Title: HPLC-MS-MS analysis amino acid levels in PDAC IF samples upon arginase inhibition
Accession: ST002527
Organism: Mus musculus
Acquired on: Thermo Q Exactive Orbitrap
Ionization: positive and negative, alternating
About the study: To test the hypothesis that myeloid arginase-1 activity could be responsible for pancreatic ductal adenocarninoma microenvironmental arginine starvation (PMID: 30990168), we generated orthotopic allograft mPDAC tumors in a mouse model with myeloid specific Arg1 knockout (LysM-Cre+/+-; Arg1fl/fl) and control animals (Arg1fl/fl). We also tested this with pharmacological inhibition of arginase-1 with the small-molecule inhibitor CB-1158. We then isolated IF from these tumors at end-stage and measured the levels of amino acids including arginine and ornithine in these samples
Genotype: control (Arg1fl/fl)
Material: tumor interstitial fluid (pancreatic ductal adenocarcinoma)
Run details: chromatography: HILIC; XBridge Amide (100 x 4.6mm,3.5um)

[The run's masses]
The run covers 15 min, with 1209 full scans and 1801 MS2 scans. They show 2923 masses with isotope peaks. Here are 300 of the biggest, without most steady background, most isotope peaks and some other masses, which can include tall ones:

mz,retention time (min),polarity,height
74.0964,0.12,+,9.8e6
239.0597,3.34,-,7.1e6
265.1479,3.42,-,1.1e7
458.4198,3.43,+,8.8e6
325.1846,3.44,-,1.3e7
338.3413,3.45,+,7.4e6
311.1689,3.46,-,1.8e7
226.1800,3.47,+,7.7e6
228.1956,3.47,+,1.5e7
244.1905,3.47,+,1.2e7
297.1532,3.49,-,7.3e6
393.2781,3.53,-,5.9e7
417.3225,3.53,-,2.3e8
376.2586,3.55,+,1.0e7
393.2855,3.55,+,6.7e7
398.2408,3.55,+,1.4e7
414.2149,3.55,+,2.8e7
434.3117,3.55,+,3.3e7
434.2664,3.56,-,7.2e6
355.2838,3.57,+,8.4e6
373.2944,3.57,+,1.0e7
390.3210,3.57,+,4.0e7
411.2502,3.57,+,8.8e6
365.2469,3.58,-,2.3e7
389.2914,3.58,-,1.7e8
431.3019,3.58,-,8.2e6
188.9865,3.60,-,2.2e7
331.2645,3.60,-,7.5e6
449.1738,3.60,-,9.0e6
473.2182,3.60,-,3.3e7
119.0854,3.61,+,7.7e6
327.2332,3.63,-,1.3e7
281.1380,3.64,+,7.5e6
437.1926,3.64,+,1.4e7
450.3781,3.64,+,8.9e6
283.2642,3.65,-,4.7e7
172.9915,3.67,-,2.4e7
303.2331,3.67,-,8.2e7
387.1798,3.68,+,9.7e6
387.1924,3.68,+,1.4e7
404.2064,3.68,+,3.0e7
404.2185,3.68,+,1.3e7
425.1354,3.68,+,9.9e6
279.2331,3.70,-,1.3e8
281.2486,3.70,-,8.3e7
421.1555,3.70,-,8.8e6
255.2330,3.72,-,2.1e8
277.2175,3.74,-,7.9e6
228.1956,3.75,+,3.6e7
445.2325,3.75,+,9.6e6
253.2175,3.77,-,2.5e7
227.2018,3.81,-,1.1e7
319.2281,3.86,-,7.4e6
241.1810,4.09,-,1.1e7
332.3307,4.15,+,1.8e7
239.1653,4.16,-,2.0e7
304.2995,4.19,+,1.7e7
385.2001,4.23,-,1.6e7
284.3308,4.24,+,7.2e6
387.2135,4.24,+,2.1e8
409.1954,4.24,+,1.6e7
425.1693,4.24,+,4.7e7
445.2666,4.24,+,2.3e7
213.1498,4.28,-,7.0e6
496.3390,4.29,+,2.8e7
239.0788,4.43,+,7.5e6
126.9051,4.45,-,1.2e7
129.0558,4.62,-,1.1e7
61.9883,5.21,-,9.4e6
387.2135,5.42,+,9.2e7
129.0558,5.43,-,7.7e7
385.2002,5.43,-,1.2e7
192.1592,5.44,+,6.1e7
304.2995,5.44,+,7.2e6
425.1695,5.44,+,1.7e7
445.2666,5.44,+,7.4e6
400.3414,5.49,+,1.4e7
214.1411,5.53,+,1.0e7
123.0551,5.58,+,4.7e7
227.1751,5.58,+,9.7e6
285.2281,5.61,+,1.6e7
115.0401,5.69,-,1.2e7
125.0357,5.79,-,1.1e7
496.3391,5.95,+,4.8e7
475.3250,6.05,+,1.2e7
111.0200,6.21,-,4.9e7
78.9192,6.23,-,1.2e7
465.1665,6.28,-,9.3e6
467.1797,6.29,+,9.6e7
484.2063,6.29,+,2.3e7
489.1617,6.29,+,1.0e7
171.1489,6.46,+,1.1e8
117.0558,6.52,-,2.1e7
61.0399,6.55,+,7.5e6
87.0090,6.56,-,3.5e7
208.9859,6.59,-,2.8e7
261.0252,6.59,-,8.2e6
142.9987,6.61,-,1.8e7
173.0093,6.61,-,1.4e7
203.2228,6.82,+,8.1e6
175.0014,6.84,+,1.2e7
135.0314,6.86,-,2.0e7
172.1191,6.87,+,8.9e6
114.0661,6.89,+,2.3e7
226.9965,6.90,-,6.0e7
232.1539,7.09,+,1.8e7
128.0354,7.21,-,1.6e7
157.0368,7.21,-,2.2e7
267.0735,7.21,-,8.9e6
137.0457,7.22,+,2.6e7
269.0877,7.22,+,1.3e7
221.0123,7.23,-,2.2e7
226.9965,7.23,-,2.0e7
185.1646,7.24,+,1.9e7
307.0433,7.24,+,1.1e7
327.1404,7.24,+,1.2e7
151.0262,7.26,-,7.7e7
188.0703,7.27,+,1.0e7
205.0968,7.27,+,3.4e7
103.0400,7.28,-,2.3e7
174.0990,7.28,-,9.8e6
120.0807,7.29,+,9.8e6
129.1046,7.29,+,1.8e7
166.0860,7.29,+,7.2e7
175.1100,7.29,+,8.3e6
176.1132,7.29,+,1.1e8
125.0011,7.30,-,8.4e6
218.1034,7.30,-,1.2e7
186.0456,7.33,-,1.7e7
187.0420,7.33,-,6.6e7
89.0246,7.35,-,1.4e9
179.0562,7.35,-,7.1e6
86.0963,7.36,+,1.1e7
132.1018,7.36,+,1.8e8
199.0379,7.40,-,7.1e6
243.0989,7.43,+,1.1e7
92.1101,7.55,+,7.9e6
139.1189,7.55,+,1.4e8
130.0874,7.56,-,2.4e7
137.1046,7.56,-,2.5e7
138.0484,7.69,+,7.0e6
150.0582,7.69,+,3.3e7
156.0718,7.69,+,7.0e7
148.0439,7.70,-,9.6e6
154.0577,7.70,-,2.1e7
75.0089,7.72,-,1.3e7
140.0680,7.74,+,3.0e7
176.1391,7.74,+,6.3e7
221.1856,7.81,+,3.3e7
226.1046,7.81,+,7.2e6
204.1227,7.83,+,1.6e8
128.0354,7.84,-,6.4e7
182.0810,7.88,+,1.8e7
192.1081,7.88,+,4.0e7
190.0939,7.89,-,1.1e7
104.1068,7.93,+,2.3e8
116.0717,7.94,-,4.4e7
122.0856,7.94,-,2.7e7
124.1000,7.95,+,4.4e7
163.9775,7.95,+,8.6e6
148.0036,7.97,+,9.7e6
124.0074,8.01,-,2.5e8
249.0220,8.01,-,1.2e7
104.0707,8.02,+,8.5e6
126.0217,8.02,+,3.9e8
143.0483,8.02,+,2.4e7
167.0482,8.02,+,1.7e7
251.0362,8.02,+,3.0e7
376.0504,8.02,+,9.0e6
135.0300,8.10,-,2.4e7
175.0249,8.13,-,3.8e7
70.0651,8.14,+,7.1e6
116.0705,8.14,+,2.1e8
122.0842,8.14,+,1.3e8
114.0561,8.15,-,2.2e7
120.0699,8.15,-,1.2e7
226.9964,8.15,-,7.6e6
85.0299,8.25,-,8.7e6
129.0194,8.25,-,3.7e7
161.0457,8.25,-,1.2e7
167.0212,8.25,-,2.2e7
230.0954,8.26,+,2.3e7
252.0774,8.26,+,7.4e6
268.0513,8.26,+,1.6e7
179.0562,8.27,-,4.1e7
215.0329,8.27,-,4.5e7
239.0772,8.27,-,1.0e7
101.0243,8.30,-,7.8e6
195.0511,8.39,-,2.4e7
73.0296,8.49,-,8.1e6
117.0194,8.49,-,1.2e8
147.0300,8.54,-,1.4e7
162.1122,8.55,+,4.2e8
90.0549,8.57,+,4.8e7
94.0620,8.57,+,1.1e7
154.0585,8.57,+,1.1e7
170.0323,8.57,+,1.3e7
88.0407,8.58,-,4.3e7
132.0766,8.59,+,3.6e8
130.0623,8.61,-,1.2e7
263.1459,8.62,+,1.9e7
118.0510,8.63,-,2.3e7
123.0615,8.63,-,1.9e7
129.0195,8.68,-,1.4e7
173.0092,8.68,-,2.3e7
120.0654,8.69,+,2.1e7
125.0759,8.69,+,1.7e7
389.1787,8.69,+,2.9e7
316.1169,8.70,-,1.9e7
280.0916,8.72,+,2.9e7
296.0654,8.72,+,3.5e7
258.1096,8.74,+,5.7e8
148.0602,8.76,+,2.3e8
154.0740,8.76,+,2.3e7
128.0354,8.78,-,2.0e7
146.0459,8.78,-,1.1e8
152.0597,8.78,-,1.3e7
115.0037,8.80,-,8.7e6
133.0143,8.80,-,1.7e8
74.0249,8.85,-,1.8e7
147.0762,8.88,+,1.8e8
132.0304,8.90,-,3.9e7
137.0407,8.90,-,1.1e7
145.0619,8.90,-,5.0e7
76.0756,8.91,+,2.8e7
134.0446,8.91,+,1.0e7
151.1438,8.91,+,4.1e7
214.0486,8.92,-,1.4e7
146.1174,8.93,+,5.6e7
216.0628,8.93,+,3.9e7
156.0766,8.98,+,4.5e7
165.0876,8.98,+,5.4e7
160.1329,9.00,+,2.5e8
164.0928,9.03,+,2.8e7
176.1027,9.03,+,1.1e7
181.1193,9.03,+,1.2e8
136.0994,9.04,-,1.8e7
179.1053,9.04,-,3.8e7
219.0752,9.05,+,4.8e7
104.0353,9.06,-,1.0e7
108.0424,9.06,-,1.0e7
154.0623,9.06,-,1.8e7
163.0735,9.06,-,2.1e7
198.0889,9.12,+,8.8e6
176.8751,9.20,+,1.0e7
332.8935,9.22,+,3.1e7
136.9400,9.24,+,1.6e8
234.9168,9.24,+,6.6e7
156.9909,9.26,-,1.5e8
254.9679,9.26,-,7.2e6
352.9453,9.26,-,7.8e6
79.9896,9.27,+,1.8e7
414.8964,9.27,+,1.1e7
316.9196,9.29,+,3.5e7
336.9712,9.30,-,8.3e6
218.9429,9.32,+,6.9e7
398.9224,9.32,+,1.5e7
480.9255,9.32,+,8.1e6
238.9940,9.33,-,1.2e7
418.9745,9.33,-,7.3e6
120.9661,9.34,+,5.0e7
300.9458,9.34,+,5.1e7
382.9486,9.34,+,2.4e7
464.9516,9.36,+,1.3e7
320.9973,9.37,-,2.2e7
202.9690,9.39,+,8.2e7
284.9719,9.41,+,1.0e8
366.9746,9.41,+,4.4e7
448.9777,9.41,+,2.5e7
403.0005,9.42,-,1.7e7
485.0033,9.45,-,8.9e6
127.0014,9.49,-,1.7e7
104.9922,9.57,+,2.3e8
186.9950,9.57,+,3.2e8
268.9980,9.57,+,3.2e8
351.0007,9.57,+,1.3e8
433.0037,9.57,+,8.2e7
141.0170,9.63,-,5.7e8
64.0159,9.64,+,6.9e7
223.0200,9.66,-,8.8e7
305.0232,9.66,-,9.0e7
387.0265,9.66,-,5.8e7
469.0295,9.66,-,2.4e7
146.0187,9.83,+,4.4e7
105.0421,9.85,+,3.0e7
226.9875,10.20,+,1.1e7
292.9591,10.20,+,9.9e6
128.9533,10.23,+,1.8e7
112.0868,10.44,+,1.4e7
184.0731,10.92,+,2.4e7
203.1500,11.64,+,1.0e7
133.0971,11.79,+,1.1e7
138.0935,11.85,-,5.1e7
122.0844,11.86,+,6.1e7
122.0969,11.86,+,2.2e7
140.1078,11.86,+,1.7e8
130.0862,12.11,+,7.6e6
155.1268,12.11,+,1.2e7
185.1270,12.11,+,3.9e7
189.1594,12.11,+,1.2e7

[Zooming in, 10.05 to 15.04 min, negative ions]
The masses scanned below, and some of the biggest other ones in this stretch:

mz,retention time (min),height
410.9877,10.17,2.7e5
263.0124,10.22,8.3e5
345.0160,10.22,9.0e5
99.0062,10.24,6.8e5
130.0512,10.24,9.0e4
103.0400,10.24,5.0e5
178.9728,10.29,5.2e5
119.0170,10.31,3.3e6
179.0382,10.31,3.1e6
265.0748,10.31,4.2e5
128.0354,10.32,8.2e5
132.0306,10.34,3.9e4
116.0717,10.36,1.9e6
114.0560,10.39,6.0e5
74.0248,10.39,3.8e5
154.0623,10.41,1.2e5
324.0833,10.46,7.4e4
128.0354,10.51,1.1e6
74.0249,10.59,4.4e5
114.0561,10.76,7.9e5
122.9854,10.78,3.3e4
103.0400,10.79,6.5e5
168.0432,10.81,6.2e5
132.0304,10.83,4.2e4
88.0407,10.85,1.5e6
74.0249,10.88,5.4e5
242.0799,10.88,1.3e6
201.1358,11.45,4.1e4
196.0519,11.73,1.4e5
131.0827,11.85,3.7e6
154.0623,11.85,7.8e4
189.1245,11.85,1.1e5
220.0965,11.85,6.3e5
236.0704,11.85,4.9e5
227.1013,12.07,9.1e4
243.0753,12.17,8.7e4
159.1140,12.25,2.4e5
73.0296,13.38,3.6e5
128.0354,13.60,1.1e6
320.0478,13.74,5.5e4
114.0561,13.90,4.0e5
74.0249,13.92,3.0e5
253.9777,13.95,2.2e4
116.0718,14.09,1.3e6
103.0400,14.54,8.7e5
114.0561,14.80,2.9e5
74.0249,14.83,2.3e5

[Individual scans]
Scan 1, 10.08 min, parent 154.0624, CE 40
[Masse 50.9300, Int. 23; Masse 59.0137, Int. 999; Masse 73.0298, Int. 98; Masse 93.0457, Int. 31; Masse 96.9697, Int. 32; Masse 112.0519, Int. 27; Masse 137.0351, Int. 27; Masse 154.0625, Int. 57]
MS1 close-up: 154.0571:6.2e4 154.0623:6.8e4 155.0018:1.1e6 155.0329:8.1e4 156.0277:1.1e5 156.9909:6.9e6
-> The ion is C6H8N3O2-. (p = 0.99). Class: Carboxylic acids and derivatives.
Peaks:
  59.0137 C2H3O2- (loss of C4H5N3)
  73.0298 C3H5O2- (loss of C3H3N3)
  154.0625 C6H8N3O2- (precursor)

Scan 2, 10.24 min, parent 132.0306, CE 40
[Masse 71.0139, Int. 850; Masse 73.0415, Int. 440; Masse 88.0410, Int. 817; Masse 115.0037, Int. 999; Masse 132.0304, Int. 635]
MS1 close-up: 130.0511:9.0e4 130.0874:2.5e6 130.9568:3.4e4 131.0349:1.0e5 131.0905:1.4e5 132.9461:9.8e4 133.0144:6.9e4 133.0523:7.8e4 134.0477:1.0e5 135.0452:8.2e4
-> C4H7NO4, seen as [M-H]-; assigned to Aspartic acid, NC(CC(=O)O)C(=O)O. (p = 0.93). Class: Carboxylic acids and derivatives.
Peaks:
  71.0139 C3H3O2- (loss of CH3NO2)
  88.0410 C3H6NO2- (loss of CO2)
  115.0037 C4H3O4- (loss of NH3)
  132.0304 C4H6NO4- (precursor)
Candidates for C4H7NO4 [M-H]-, with the chance of each:
  Aspartic acid, NC(CC(=O)O)C(=O)O, p=93%
  something else, p=7%

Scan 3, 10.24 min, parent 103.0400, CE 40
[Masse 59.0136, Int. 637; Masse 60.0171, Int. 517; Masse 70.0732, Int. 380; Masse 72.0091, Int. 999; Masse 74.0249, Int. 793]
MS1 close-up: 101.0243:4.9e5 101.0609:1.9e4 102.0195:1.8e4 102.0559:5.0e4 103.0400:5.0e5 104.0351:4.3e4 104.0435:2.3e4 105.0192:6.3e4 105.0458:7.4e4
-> Likely formula C4H8O3 ([M-H]-, ion C4H7O3-). Much of the strong signal is not assigned to this ion.

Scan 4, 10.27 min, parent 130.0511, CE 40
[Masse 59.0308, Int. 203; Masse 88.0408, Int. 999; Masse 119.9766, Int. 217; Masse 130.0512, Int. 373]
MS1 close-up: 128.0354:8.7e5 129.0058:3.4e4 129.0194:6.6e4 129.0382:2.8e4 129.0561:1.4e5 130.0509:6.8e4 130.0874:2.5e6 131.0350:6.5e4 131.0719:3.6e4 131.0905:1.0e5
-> Best ion formula, uncertain: C5H8NO3-. (p = 0.81) The spectrum may be mixed.
Peaks:
  88.0408 C3H6NO2- (loss of C2H2O)
  130.0512 C5H8NO3- (precursor)

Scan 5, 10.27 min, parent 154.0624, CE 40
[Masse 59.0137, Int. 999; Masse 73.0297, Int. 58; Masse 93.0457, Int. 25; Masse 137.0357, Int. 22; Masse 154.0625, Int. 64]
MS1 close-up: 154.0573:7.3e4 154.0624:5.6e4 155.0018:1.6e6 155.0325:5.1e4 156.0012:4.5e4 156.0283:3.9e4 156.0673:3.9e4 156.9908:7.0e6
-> The ion is C6H8N3O2-. (p = 0.99). Class: Carboxylic acids and derivatives.
Peaks:
  59.0137 C2H3O2- (loss of C4H5N3)
  73.0297 C3H5O2- (loss of C3H3N3)
  154.0625 C6H8N3O2- (precursor)

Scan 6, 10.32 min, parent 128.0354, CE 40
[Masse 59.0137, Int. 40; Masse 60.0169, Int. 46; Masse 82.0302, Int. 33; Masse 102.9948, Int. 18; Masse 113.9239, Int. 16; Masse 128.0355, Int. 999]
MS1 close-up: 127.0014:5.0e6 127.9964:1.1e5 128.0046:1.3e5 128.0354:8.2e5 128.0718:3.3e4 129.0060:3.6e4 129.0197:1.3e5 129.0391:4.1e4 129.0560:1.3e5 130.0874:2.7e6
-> Best ion formula, uncertain: C5H6NO3-. This scan alone may not settle the call.

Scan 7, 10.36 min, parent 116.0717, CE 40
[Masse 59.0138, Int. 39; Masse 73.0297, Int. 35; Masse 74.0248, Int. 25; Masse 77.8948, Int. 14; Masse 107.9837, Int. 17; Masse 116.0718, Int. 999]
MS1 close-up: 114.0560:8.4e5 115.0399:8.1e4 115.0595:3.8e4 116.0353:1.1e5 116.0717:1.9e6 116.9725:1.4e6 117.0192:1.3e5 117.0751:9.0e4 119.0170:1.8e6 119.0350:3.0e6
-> The ion is C5H10NO2-. (p = 1.00). Class: Carboxylic acids and derivatives.
Peaks:
  59.0138 C2H3O2- (loss of C3H7N)
  73.0297 C3H5O2- (loss of C2H5N)
  74.0248 C2H4NO2- (loss of C3H6)
  116.0718 C5H10NO2- (precursor)

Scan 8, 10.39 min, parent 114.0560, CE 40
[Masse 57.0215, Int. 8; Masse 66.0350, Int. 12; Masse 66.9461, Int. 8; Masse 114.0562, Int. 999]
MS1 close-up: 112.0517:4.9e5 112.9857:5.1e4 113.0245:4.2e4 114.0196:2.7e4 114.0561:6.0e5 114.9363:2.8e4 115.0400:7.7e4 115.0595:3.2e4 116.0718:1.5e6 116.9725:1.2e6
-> Likely formula C5H9NO2 ([M-H]-, ion C5H8NO2-). (p = 0.86).
Peaks:
  66.0350 C4H4N- (loss of CH4O2)
  114.0562 C5H8NO2- (precursor)

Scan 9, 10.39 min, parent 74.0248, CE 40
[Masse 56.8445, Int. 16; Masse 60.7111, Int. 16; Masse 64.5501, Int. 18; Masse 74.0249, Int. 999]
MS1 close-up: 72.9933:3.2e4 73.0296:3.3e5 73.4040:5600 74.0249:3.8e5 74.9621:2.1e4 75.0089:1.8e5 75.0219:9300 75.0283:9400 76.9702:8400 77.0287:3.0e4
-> The ion is C2H4NO2-. May be an in-source fragment.

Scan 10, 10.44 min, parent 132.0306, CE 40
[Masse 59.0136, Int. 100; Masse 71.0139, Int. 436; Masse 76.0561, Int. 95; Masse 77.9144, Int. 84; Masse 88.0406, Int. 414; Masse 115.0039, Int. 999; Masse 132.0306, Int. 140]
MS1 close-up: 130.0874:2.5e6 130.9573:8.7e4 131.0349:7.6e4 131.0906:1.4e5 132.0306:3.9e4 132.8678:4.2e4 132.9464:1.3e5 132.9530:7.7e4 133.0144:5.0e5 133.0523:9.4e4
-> The ion is C4H6NO4-. (p = 1.00). Class: Carboxylic acids and derivatives.
Peaks:
  59.0136 C2H3O2- (loss of C2H3NO2)
  71.0139 C3H3O2- (loss of CH3NO2)
  88.0406 C3H6NO2- (loss of CO2)
  115.0039 C4H3O4- (loss of NH3)
  132.0306 C4H6NO4- (precursor)

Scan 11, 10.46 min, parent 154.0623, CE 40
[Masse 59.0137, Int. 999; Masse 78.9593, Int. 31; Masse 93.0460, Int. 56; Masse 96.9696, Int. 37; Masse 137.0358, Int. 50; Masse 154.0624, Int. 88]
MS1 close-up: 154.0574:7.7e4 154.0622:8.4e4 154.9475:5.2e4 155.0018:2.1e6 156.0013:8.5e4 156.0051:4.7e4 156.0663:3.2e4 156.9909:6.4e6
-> The ion is C6H8N3O2-. (p = 0.99). Class: Carboxylic acids and derivatives.
Peaks:
  59.0137 C2H3O2- (loss of C4H5N3)
  93.0460 C5H5N2- (loss of CH3NO2)
  137.0358 C6H5N2O2- (loss of NH3)
  154.0624 C6H8N3O2- (precursor)

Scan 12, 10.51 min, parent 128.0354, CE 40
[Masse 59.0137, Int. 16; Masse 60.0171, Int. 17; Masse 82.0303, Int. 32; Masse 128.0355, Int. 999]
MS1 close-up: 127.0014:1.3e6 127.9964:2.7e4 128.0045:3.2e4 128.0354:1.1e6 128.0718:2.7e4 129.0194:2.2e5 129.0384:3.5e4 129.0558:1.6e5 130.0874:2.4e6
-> The ion is C5H6NO3-. (p = 0.97).
Peaks:
  59.0137 C2H3O2- (loss of C3H3NO)
  82.0303 C4H4NO- (loss of CH2O2)
  128.0355 C5H6NO3- (precursor)

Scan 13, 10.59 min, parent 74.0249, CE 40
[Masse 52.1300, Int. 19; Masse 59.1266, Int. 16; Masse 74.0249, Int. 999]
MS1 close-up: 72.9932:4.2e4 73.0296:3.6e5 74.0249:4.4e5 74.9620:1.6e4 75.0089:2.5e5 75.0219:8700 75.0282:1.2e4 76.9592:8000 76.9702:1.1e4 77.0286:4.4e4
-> The ion is C2H4NO2-. May be an in-source fragment.

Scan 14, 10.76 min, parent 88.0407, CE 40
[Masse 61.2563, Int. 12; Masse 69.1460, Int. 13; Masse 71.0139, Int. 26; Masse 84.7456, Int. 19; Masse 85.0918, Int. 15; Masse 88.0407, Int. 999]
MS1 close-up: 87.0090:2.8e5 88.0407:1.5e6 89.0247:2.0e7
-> Best ion formula, uncertain: C3H6NO2-.

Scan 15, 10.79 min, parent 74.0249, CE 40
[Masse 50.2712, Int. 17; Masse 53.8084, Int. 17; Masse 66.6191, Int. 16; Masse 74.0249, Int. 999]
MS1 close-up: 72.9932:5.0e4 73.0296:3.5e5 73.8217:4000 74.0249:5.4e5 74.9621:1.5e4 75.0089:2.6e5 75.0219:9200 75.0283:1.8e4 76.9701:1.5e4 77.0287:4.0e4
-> The ion is C2H4NO2-. May be an in-source fragment.

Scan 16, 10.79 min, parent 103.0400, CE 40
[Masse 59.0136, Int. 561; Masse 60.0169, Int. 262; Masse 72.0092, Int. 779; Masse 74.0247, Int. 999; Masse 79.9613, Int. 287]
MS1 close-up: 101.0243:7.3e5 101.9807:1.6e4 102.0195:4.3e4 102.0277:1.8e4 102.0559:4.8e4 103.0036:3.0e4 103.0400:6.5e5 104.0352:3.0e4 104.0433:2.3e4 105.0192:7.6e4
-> Likely formula C4H8O3 ([M-H]-, ion C4H7O3-). Much of the strong signal is not assigned to this ion.

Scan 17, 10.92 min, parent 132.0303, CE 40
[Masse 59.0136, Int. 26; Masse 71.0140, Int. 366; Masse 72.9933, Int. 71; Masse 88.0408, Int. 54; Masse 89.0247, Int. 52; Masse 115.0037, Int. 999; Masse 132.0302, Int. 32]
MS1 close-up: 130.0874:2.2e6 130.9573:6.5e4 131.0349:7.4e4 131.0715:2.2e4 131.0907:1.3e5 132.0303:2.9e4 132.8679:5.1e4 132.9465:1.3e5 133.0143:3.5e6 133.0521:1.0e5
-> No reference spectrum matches. No confident formula. Losses from the precursor: NH3 to 115.0037. By mass alone: 115.0037 C4H3O4-, 89.0247 C3H5O3-, 88.0408 C3H6NO2-, 72.9933 C2HO3-, 71.0140 C3H3O2-.

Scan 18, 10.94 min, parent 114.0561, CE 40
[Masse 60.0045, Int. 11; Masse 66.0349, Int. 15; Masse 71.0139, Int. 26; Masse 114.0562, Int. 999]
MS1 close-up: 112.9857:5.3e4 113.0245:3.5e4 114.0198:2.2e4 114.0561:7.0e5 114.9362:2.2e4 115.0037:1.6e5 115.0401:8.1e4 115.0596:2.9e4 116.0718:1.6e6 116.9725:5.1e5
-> Likely formula C5H9NO2 ([M-H]-, ion C5H8NO2-). (p = 0.88).
Peaks:
  66.0349 C4H4N- (loss of CH4O2)
  71.0139 C3H3O2- (loss of C2H5N)
  114.0562 C5H8NO2- (precursor)

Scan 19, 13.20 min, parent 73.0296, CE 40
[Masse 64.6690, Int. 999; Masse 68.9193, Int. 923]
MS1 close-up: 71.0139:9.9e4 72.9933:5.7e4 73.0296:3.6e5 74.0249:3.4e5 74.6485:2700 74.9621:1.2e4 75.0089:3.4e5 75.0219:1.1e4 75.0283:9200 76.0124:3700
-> The ion is C3H5O2-. May be an in-source fragment. Much of the strong signal is not assigned to this ion.

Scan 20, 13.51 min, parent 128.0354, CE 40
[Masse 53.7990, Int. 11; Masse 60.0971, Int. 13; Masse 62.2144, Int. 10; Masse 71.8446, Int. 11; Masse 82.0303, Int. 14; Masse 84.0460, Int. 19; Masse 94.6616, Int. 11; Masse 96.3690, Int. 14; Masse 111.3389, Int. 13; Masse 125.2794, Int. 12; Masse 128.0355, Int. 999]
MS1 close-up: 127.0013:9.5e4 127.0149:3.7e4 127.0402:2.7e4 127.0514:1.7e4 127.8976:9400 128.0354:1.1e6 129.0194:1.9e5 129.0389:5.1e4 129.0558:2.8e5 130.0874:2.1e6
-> The ion is C5H6NO3-.

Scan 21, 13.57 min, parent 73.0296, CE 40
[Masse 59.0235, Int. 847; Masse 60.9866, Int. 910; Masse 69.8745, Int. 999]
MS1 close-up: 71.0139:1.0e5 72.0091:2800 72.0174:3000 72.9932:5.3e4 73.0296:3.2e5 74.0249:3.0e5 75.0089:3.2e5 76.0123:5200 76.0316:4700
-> Best ion formula, uncertain: C3H5O2-. May be an in-source fragment. Much of the strong signal is not assigned to this ion.

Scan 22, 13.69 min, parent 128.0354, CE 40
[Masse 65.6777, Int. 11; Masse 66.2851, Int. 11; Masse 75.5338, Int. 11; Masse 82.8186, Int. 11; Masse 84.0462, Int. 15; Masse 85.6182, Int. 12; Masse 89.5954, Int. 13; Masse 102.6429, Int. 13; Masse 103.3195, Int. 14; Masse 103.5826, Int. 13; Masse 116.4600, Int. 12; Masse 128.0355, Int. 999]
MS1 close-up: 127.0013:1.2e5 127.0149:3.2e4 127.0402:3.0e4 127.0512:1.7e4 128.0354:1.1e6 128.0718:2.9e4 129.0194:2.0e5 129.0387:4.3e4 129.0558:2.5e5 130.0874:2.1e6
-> The ion is C5H6NO3-. This scan alone may not settle the call.

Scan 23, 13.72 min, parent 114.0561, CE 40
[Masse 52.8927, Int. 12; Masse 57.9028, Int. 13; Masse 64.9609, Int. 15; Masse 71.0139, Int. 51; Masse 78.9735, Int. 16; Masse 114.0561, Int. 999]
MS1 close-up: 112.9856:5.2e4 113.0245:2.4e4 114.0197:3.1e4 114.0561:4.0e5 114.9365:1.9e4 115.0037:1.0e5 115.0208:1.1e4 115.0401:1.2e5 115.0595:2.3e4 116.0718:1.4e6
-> Likely formula C5H9NO2 ([M-H]-, ion C5H8NO2-).

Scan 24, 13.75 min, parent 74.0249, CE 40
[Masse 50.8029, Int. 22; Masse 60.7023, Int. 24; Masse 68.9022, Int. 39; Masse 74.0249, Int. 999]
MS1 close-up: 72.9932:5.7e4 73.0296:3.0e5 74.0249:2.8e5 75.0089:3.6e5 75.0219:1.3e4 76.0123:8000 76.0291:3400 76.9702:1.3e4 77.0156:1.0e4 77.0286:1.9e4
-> Best ion formula, uncertain: C2H4NO2-. May be an in-source fragment.

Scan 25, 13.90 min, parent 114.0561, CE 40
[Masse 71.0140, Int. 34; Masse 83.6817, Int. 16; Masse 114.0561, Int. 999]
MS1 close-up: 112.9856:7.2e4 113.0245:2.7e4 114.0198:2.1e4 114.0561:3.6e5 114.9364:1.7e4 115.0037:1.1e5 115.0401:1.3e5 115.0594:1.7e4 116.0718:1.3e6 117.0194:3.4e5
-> Likely formula C5H9NO2 ([M-H]-, ion C5H8NO2-). This scan alone may not settle the call. (p = 0.83).
Peaks:
  71.0140 C3H3O2- (loss of C2H5N)
  114.0561 C5H8NO2- (precursor)

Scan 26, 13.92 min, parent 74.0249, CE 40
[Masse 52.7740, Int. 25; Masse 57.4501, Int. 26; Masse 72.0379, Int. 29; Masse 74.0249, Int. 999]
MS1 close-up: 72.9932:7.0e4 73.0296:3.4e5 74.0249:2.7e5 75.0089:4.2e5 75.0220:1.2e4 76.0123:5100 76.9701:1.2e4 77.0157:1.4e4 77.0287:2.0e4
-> The ion is C2H4NO2-. May be an in-source fragment.

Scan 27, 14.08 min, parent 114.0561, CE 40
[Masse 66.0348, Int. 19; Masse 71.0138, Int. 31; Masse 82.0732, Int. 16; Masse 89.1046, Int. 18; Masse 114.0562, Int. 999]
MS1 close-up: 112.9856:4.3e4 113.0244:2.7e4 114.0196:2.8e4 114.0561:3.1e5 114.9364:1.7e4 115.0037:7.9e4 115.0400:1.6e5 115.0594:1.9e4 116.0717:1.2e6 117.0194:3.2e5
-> Likely formula C5H9NO2 ([M-H]-, ion C5H8NO2-). (p = 0.77).
Peaks:
  66.0348 C4H4N- (loss of CH4O2)
  71.0138 C3H3O2- (loss of C2H5N)
  114.0562 C5H8NO2- (precursor)

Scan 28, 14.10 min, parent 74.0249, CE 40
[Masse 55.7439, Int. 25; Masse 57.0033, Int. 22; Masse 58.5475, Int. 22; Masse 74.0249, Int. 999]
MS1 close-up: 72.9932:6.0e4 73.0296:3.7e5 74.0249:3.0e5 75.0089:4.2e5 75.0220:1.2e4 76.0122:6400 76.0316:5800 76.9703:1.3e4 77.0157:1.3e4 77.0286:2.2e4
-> Best ion formula, uncertain: C2H4NO2-. May be an in-source fragment.

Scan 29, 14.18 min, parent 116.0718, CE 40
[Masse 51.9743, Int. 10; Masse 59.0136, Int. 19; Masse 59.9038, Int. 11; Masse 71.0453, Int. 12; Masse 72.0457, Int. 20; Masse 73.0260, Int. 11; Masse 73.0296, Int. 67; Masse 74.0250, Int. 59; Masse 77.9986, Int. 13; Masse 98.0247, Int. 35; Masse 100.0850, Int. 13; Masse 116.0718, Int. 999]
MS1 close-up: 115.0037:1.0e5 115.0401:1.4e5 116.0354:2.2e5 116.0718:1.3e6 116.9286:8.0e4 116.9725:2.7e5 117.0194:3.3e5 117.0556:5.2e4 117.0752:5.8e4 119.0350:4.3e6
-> The ion is C5H10NO2-. (p = 0.98). Class: Carboxylic acids and derivatives. This scan alone may not settle the call.
Peaks:
  59.0136 C2H3O2- (loss of C3H7N)
  72.0457 C3H6NO- (loss of C2H4O)
  73.0296 C3H5O2- (loss of C2H5N)
  74.0250 C2H4NO2- (loss of C3H6)
  116.0718 C5H10NO2- (precursor)

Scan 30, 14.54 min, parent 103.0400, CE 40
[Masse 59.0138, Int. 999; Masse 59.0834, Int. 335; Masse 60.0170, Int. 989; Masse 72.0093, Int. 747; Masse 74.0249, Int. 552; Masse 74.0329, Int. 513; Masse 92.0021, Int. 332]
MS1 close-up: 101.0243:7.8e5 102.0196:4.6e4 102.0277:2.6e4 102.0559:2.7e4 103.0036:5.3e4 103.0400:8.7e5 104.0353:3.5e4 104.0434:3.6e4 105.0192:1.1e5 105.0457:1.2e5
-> Likely formula C4H8O3 ([M-H]-, ion C4H7O3-). Much of the strong signal is not assigned to this ion.

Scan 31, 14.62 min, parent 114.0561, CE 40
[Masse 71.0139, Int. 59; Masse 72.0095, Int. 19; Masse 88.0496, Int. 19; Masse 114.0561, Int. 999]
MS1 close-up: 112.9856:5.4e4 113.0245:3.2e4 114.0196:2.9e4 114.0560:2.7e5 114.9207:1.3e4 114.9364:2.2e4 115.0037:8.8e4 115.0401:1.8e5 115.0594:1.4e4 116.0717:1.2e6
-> Likely formula C5H9NO2 ([M-H]-, ion C5H8NO2-). (p = 0.89).
Peaks:
  71.0139 C3H3O2- (loss of C2H5N)
  72.0095 C2H2NO2- (loss of C3H6)
  114.0561 C5H8NO2- (precursor)

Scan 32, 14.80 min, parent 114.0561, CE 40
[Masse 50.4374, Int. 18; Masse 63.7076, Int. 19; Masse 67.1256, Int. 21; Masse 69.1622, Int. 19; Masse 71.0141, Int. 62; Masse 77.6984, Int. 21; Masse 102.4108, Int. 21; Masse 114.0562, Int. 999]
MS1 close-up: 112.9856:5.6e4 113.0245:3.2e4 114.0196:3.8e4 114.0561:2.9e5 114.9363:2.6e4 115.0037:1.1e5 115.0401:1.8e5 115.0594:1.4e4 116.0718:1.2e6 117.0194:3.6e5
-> The ion is C5H8NO2-. This scan alone may not settle the call.

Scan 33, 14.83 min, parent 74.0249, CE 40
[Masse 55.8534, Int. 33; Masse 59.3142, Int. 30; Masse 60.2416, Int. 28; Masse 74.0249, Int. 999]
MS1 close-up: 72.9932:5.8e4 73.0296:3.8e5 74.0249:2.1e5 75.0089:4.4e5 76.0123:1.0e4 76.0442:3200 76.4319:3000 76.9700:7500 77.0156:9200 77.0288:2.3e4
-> Best ion formula, uncertain: C2H4NO2-. May be an in-source fragment.

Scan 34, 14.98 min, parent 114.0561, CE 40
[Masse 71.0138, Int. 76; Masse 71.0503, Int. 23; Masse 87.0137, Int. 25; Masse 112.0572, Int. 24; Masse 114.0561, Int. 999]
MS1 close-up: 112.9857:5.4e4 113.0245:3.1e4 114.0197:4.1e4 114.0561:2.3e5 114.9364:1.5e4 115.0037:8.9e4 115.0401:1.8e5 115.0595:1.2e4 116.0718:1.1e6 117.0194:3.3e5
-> Likely formula C5H9NO2 ([M-H]-, ion C5H8NO2-). (p = 0.87).
Peaks:
  71.0138 C3H3O2- (loss of C2H5N)
  71.0503 C4H7O- (loss of HNCO)
  114.0561 C5H8NO2- (precursor)

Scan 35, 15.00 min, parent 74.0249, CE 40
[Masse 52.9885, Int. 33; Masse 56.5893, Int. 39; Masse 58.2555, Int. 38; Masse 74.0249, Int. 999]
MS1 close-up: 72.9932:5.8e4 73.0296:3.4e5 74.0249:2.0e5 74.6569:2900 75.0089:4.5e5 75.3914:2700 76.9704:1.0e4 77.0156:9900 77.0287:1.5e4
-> The ion is C2H4NO2-. May be an in-source fragment.

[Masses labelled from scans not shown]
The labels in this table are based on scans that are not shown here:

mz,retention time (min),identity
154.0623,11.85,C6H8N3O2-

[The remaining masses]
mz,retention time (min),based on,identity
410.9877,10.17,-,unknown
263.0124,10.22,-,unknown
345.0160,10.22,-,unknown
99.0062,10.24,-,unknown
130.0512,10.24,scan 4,tentatively C5H8NO3- (the spectrum may be mixed)
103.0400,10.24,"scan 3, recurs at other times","probably C4H8O3 [M-H]- (the spectrum may be mixed) (perhaps background, or a peak's tail)"
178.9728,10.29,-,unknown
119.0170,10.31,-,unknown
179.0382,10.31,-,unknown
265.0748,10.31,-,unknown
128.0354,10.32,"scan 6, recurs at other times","tentatively C5H6NO3- (perhaps background, or a peak's tail)"
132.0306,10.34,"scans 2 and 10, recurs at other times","Aspartic acid, C4H7NO4 [M-H]- (perhaps background, or a peak's tail)"
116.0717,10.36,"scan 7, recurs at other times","C5H10NO2- (perhaps background, or a peak's tail)"
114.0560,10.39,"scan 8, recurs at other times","probably C5H9NO2 [M-H]- (perhaps background, or a peak's tail)"
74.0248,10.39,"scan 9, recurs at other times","probably C2H4NO2- (perhaps background, or a peak's tail)"
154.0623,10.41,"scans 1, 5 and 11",C6H8N3O2-
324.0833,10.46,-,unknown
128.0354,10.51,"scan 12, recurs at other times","C5H6NO3- (perhaps background, or a peak's tail)"
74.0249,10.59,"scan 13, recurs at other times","probably C2H4NO2- (perhaps background, or a peak's tail)"
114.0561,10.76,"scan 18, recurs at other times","probably C5H9NO2 [M-H]- (perhaps background, or a peak's tail)"
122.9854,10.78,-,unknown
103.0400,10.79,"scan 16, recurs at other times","probably C4H8O3 [M-H]- (the spectrum may be mixed) (perhaps background, or a peak's tail)"
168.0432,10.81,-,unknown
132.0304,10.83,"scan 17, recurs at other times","unknown (perhaps background, or a peak's tail)"
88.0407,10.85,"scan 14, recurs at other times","tentatively C3H6NO2- (perhaps background, or a peak's tail)"
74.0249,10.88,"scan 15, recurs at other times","probably C2H4NO2- (perhaps background, or a peak's tail)"
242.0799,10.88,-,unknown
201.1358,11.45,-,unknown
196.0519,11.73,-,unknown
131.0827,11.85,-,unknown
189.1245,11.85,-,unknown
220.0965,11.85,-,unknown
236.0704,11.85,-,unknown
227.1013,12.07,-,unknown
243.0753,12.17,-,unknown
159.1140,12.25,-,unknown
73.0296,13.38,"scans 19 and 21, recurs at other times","probably C3H5O2- (the spectrum may be mixed) (perhaps background, or a peak's tail)"
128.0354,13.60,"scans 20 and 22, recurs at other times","probably C5H6NO3- (perhaps background, or a peak's tail)"
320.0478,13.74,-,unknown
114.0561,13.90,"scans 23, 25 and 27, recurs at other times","probably C5H9NO2 [M-H]- (perhaps background, or a peak's tail)"
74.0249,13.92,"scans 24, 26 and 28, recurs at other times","tentatively C2H4NO2- (perhaps background, or a peak's tail)"
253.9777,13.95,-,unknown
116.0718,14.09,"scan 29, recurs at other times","probably C5H10NO2- (perhaps background, or a peak's tail)"
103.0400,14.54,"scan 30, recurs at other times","probably C4H8O3 [M-H]- (the spectrum may be mixed) (perhaps background, or a peak's tail)"
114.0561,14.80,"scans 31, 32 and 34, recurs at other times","probably C5H9NO2 [M-H]- (perhaps background, or a peak's tail)"
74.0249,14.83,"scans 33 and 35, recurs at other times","tentatively C2H4NO2- (perhaps background, or a peak's tail)"